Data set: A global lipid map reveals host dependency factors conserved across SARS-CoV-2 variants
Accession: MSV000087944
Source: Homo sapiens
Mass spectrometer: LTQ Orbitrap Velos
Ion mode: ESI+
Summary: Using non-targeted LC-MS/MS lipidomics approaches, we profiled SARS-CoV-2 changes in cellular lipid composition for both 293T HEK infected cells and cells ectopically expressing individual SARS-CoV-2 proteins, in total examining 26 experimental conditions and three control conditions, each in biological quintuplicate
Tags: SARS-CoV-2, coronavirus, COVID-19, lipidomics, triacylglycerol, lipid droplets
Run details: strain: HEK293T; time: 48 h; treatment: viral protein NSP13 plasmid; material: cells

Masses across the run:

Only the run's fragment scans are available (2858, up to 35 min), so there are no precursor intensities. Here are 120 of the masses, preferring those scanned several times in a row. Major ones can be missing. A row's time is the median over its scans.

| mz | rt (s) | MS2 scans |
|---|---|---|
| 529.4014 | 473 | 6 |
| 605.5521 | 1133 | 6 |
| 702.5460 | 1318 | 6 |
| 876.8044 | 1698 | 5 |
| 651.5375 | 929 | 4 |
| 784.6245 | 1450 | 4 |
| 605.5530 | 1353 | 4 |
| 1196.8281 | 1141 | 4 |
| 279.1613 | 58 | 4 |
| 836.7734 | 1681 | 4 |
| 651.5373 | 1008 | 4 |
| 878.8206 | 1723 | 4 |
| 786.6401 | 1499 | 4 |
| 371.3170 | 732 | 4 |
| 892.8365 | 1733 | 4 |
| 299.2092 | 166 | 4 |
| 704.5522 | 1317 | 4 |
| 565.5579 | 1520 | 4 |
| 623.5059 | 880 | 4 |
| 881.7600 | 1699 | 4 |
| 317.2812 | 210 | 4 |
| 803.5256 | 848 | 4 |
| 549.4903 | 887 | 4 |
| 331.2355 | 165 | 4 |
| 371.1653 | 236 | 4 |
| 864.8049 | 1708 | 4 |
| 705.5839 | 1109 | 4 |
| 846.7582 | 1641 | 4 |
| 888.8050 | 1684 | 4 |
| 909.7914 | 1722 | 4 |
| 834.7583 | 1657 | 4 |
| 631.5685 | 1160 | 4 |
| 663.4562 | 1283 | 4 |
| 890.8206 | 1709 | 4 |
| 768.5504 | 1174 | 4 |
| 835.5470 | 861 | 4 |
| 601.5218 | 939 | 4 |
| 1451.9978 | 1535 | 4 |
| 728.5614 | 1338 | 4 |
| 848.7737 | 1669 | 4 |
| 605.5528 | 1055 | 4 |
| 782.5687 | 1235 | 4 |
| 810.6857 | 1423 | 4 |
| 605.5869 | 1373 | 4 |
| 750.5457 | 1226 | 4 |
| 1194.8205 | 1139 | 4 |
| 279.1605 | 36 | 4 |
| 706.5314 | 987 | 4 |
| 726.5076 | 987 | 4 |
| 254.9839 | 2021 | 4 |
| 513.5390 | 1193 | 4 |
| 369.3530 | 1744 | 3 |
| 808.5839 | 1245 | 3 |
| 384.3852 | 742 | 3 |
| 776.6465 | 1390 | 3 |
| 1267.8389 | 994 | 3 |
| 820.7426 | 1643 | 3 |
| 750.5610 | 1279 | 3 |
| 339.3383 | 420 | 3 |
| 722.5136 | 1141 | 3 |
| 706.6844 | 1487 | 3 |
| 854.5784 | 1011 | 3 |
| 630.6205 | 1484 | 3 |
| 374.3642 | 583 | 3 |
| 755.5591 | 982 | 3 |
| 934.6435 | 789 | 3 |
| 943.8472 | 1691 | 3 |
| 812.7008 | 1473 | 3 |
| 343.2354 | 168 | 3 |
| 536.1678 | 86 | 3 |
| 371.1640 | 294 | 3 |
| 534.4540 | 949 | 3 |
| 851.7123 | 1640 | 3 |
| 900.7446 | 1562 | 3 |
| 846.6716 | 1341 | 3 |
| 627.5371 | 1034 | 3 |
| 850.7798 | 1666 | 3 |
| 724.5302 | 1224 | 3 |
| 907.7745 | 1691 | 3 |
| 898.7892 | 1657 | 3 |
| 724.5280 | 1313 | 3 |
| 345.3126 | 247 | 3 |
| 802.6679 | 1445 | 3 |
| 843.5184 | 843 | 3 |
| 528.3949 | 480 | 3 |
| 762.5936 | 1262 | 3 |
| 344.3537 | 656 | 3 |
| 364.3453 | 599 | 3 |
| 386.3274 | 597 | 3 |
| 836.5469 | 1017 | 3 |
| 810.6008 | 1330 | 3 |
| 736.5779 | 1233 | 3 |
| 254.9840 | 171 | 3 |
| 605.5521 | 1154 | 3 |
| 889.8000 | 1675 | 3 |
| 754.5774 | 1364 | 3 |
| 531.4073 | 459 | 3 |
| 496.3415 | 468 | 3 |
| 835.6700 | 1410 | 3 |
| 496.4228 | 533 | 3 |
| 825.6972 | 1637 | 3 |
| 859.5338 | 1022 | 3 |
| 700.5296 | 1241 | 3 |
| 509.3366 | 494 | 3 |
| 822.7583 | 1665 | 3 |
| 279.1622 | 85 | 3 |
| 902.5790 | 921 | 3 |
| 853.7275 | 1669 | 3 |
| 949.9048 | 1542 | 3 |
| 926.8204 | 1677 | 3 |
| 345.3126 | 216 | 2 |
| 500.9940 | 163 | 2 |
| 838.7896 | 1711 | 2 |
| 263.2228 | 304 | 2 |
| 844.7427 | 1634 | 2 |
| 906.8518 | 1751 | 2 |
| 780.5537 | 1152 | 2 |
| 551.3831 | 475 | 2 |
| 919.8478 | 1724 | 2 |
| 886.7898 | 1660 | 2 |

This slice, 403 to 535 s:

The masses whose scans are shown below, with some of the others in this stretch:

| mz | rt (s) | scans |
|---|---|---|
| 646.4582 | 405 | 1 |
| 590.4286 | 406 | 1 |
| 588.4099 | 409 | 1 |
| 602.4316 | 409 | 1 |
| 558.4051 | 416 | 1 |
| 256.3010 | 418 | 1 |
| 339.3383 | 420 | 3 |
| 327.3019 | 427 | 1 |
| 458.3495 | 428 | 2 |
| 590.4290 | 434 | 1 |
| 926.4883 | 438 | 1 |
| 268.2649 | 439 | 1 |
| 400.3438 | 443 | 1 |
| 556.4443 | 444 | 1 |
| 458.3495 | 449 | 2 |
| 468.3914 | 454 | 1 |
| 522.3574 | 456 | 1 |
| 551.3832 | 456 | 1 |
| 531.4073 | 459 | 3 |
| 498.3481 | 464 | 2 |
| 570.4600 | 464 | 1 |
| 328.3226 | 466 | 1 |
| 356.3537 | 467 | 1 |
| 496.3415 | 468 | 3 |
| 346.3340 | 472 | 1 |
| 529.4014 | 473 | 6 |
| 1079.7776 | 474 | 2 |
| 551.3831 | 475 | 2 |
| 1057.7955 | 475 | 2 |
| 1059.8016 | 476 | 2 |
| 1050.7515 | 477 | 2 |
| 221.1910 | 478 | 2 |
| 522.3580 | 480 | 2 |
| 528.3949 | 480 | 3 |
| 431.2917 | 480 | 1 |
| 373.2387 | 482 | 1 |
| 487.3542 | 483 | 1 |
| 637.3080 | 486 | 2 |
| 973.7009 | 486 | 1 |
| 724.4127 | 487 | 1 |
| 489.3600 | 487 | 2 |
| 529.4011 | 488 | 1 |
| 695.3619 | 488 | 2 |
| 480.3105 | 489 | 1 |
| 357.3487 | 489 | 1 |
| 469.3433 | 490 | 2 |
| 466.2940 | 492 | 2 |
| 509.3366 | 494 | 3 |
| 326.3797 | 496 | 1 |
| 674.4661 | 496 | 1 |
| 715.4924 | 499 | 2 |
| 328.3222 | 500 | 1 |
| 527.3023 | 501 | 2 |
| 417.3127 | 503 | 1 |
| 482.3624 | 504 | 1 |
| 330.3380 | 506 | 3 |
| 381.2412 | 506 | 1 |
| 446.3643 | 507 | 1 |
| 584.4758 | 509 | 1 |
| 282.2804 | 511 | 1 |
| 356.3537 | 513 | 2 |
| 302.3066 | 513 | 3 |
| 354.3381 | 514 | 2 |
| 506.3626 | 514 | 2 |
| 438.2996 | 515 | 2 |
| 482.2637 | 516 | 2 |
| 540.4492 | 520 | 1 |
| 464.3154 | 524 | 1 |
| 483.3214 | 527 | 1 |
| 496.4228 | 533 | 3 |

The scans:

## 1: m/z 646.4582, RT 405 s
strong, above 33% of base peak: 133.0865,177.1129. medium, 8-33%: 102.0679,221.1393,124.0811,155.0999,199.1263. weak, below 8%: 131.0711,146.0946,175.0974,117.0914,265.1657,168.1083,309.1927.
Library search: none. No formula scored well. Fragments with one fitting formula: 133.0865 C6H13O3+, 131.0711 C6H11O3+. Often a marker: 133.0865 (polyethylene glycol unit); isomers are possible.

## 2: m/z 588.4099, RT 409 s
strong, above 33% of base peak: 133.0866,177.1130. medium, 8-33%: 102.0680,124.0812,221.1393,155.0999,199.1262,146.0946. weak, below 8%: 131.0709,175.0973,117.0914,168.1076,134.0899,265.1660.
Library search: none. No formula scored well. Fragments with one fitting formula: 133.0866 C6H13O3+, 131.0709 C6H11O3+. Often a marker: 133.0866 (polyethylene glycol unit); isomers are possible.

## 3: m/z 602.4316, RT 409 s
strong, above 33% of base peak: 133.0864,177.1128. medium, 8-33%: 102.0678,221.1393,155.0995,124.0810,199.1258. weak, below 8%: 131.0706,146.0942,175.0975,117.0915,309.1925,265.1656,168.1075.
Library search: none. No formula scored well. Fragments with one fitting formula: 133.0864 C6H13O3+, 131.0706 C6H11O3+. Often a marker: 133.0864 (polyethylene glycol unit); isomers are possible.

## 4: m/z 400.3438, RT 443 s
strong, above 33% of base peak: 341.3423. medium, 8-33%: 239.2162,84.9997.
The ion is C23H46NO4+. Estimated probability 1.00.
Assigned peaks: 341.3423: C22H45O2+

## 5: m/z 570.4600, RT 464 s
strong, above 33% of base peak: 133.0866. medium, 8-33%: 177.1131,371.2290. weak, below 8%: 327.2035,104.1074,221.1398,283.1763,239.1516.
Likely formula C29H60O9 ([M+NH4]+, ion C29H64NO9+). Estimated probability 0.92.
Chance of each structure for C29H60O9 [M+NH4]+: 0.27 CCCCCCCCCCCC(C)OCCOCCOCCOCCOCCOCCOCCOCCO | 0.18 CCCCCCCCCCCCCOCCOCCOCCOCCOCCOCCOCCOCCO | 0.55 something else
Assigned peaks: 371.2290: C16H35O9+ | 327.2035: C14H31O8+ | 177.1131: C8H17O4+ | 133.0866: C6H13O3+

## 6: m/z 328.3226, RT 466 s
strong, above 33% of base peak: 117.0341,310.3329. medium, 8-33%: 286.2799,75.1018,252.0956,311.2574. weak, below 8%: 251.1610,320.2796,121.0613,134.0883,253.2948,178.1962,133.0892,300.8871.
Ion formula probably C20H42NO2+. Some main peaks are unassigned, so the spectrum may be mixed.

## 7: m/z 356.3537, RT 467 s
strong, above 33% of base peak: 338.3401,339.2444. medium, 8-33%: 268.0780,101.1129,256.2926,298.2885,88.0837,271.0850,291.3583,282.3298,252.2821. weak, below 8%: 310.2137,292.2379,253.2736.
Ion formula probably C22H46NO2+.

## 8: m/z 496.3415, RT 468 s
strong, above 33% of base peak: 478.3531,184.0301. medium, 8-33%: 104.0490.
The ion is C24H51NO7P+. Some main peaks are unassigned, so the spectrum may be mixed.

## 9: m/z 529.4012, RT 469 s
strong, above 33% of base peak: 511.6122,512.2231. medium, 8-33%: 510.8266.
The ion is C32H53N2O4+. A better scan would help confirm this. Some main peaks are unassigned, so the spectrum may be mixed.

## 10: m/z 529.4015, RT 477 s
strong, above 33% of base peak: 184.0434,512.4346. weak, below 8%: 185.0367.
The ion is C32H53N2O4+. A better scan would help confirm this. Some main peaks are unassigned, so the spectrum may be mixed.

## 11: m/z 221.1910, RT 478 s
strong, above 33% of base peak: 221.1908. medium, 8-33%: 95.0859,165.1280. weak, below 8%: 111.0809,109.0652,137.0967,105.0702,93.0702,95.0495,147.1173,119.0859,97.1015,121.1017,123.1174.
Likely formula C15H24O ([M+H]+, ion C15H25O+). Estimated probability 0.98.
Assigned peaks: 221.1908: C15H25O+ (precursor) | 165.1280: C11H17O+ | 147.1173: C11H15+ | 137.0967: C9H13O+ | 123.1174: C9H15+ | 121.1017: C9H13+ | 119.0859: C9H11+ | 111.0809: C7H11O+ | 109.0652: C7H9O+ | 105.0702: C8H9+ | 97.1015: C7H13+ | 95.0859: C7H11+ | 95.0495: C6H7O+ | 93.0702: C7H9+

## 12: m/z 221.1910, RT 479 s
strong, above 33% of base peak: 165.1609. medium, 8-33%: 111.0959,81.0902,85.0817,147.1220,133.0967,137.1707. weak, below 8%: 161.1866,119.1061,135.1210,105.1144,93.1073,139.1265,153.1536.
The ion is C15H25O+. A better scan would help confirm this. Some main peaks are unassigned, so the spectrum may be mixed.

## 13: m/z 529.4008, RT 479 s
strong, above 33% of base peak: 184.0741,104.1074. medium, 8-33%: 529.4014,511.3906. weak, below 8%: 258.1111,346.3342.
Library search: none. Ranked ion formulas (unconfirmed): C32H53N2O4+ 0.60. If right, neutral C32H52N2O4, [M+H]+. Assuming C32H53N2O4+: fragment formulas: 511.3906 C32H51N2O3+, 104.1074 C5H14NO+. Losses from the precursor: H2O to 511.3906.

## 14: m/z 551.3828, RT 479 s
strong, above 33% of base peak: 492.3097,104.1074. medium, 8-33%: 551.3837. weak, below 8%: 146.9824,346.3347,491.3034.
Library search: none. No formula scored well. Losses from the precursor: C3H9N to 492.3097. Fragments with one fitting formula: 104.1074 C5H14NO+. Often a marker: 104.1074 (choline); isomers are possible.

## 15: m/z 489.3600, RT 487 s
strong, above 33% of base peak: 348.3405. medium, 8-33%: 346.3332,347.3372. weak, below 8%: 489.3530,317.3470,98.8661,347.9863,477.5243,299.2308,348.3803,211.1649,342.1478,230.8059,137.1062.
Ion formula probably C30H49O5+. A better scan would help confirm this. Estimated probability 0.90.
Chance of each structure for C30H48O5 [M+H]+: 0.11 bayogenin, CC1(C)CCC2(C(=O)O)CCC3(C)C(=CCC4C5(C)CC(O)C(O)C(C)(CO)C5CCC43C)C2C1 | 0.89 something else

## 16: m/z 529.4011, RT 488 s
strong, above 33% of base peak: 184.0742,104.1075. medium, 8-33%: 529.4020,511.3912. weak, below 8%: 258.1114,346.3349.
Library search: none. Ranked ion formulas (unconfirmed): C32H53N2O4+ 0.81. If right, neutral C32H52N2O4, [M+H]+. Assuming C32H53N2O4+: fragment formulas: 511.3912 C32H51N2O3+, 104.1075 C5H14NO+.

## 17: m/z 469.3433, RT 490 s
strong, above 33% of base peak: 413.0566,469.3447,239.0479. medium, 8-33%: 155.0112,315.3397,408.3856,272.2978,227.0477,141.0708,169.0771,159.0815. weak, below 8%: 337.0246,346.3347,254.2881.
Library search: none. No formula scored well. Fragments with one fitting formula: 169.0771 C11H9N2+, 141.0708 C11H9+.

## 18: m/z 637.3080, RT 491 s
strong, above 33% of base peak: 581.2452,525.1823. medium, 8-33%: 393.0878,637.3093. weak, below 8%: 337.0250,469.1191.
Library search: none. Ranked ion formulas (unconfirmed): C28H46N4NaO11+ 0.35. Losses from the precursor: C4H8 to 581.2452.

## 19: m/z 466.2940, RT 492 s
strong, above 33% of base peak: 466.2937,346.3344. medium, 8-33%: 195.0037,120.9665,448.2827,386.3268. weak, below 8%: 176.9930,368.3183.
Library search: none. No formula scored well. Losses from the precursor: H2O to 448.2827, HPO3 to 386.3268.

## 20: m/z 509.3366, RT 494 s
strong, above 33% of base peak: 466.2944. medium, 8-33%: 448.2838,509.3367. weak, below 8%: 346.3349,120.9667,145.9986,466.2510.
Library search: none. Ranked ion formulas (unconfirmed): C24H50N2O7P+ 0.28.

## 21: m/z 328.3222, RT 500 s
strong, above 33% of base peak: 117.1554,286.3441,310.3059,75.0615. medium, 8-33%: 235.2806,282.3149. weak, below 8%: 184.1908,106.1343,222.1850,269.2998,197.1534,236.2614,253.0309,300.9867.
Ion formula probably C20H42NO2+. Some main peaks are unassigned, so the spectrum may be mixed.

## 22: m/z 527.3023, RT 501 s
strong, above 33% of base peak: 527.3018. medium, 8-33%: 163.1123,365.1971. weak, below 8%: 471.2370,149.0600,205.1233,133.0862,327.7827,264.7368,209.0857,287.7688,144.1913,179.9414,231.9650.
Likely formula C31H42O7 ([M+H]+, ion C31H43O7+). Estimated probability 0.82.
Chance of each structure: 0.17 CC(C)(C)c1cc(CCC(=O)OCC2(COC(=O)CCc3ccc(O)c(C(C)(C)C)c3)COC2)ccc1O as [M+H]+ (in silico) | 0.10 CC(C)(C)c1cc(CCC(=O)OCC(CO)(CO)COC(=O)CCc2ccc(O)c(C(C)(C)C)c2)ccc1O as [M+H-H2O]+ | 0.73 something else
Assigned peaks: 527.3018: C31H43O7+ (precursor) | 365.1971: C20H29O6+ | 205.1233: C13H17O2+ | 163.1123: C11H15O+ | 149.0600: C9H9O2+

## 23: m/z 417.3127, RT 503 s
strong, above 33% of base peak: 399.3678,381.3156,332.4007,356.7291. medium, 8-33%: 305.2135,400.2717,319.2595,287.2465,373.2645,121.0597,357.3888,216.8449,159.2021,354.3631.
Ion formula probably C25H41N2O3+. Some main peaks are unassigned, so the spectrum may be mixed.

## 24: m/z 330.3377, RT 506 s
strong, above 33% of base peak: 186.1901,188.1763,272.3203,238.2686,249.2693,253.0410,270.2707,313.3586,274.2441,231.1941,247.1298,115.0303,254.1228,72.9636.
Ion formula probably C20H44NO2+. Some main peaks are unassigned, so the spectrum may be mixed.

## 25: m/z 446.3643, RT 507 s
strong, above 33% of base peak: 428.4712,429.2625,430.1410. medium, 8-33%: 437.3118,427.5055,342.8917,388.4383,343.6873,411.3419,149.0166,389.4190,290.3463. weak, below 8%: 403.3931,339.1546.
Ion formula probably C28H48NO3+. Some main peaks are unassigned, so the spectrum may be mixed.

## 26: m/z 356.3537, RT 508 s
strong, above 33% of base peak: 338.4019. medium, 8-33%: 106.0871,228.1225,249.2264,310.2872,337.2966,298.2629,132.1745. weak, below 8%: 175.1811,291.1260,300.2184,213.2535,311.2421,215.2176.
Ion formula probably C22H46NO2+. Some main peaks are unassigned, so the spectrum may be mixed.

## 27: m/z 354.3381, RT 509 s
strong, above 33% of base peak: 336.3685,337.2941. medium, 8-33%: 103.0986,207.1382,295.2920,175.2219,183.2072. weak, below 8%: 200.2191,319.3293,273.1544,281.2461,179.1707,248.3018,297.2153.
Ion formula probably C22H44NO2+. Some main peaks are unassigned, so the spectrum may be mixed.

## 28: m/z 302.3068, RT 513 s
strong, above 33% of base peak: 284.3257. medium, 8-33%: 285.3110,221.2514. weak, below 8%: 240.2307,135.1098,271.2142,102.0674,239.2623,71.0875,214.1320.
The ion is C18H40NO2+. A better scan would help confirm this. Some main peaks are unassigned, so the spectrum may be mixed.

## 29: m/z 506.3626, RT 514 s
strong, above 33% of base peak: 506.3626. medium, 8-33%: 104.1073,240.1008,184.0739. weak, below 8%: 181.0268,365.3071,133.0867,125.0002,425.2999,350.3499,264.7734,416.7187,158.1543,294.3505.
Likely formula C26H52NO6P ([M+H]+, ion C26H53NO6P+). Estimated probability 0.97. Likely class: Glycerophospholipids.
Assigned peaks: 506.3626: C26H53NO6P+ (precursor) | 365.3071: C23H41O3+ | 240.1008: C8H19NO5P+ | 184.0739: C5H15NO4P+ | 181.0268: C5H10O5P+ | 125.0002: C2H6O4P+ | 104.1073: C5H14NO+

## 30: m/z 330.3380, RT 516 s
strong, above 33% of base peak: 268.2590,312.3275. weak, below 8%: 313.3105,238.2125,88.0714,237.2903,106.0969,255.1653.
The ion is C20H44NO2+. Some main peaks are unassigned, so the spectrum may be mixed.

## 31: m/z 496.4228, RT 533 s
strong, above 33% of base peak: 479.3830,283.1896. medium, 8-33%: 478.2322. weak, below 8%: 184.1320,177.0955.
The ion is C26H58NO7+. A better scan would help confirm this.

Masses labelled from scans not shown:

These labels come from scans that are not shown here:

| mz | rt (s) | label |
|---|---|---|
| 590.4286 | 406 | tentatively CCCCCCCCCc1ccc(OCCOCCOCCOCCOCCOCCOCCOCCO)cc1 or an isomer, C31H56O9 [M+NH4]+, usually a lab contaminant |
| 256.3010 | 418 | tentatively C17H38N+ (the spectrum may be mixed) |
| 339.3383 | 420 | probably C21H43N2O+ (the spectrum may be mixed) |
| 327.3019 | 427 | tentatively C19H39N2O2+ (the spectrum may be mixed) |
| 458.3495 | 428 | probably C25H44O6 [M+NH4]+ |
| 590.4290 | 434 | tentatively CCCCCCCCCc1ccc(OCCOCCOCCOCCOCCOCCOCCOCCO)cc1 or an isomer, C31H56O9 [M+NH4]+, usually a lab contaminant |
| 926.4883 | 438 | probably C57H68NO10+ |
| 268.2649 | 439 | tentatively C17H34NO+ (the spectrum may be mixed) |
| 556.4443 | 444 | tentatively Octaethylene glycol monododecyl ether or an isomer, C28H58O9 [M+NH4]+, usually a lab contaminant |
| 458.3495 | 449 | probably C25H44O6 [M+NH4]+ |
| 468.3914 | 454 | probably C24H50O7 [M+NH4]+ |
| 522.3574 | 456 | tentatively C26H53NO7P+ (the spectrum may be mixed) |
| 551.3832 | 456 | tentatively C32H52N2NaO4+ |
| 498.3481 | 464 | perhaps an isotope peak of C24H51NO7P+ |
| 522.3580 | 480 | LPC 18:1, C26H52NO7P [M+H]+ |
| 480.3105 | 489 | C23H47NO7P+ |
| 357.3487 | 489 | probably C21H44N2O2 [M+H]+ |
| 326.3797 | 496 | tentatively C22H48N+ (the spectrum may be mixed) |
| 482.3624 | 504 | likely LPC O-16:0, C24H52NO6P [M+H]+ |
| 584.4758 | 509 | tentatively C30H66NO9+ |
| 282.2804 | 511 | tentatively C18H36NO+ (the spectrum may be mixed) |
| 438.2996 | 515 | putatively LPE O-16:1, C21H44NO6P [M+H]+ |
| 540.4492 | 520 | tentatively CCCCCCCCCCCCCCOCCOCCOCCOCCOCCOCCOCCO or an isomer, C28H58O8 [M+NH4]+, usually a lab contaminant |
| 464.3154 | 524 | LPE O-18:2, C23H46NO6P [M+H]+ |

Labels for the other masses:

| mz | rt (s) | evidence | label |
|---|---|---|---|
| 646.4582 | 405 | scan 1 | no label |
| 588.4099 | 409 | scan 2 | no label |
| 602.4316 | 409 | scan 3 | no label |
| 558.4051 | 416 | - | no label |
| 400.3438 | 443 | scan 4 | C23H46NO4+ |
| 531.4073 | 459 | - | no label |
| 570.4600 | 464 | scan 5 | probably C29H60O9 [M+NH4]+ |
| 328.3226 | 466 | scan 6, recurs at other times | tentatively C20H42NO2+ (the spectrum may be mixed) (perhaps background, or a peak's tail) |
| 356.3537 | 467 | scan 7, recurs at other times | tentatively C22H46NO2+ (perhaps background, or a peak's tail) |
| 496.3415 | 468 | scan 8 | probably C24H51NO7P+ (the spectrum may be mixed) |
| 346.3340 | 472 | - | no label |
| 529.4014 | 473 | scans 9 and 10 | probably C32H53N2O4+ (the spectrum may be mixed) |
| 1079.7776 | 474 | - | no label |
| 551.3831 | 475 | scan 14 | no label |
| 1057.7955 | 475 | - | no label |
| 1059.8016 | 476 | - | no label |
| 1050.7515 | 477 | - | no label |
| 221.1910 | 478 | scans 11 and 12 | probably C15H24O [M+H]+ |
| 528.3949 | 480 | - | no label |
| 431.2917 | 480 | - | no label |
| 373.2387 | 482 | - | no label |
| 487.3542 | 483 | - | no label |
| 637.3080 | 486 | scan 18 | no label |
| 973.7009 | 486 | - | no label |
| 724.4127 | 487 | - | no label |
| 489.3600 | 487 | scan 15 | tentatively C30H49O5+ |
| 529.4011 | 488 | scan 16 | no label |
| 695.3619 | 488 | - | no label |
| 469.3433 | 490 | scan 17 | no label |
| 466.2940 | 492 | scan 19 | no label |
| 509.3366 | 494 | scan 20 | no label |
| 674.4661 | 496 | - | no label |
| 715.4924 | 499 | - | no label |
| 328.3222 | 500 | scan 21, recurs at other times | tentatively C20H42NO2+ (the spectrum may be mixed) (perhaps background, or a peak's tail) |
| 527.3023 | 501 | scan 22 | probably C31H42O7 [M+H]+ |
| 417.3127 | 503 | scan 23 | tentatively C25H41N2O3+ (the spectrum may be mixed) |
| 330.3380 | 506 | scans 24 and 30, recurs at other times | tentatively C20H44NO2+ (the spectrum may be mixed) (perhaps background, or a peak's tail) |
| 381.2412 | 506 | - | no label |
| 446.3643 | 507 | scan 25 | tentatively C28H48NO3+ (the spectrum may be mixed) |
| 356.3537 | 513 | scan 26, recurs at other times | tentatively C22H46NO2+ (the spectrum may be mixed) (perhaps background, or a peak's tail) |
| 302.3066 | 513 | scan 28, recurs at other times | probably C18H40NO2+ (the spectrum may be mixed) (perhaps background, or a peak's tail) |
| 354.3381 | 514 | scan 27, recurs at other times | tentatively C22H44NO2+ (the spectrum may be mixed) (perhaps background, or a peak's tail) |
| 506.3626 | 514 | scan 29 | probably C26H52NO6P [M+H]+ |
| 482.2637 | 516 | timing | probably [M+2Na-H]+ of the molecule that gives 438.2996 (putatively LPE O-16:1) |
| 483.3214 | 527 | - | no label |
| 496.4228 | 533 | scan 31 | probably C26H58NO7+ |

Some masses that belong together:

- At 515 s, 2 masses probably come from one molecule, putatively LPE O-16:1 (C21H44NO6P): 438.2996 [M+H]+ and 482.2637 [M+2Na-H]+.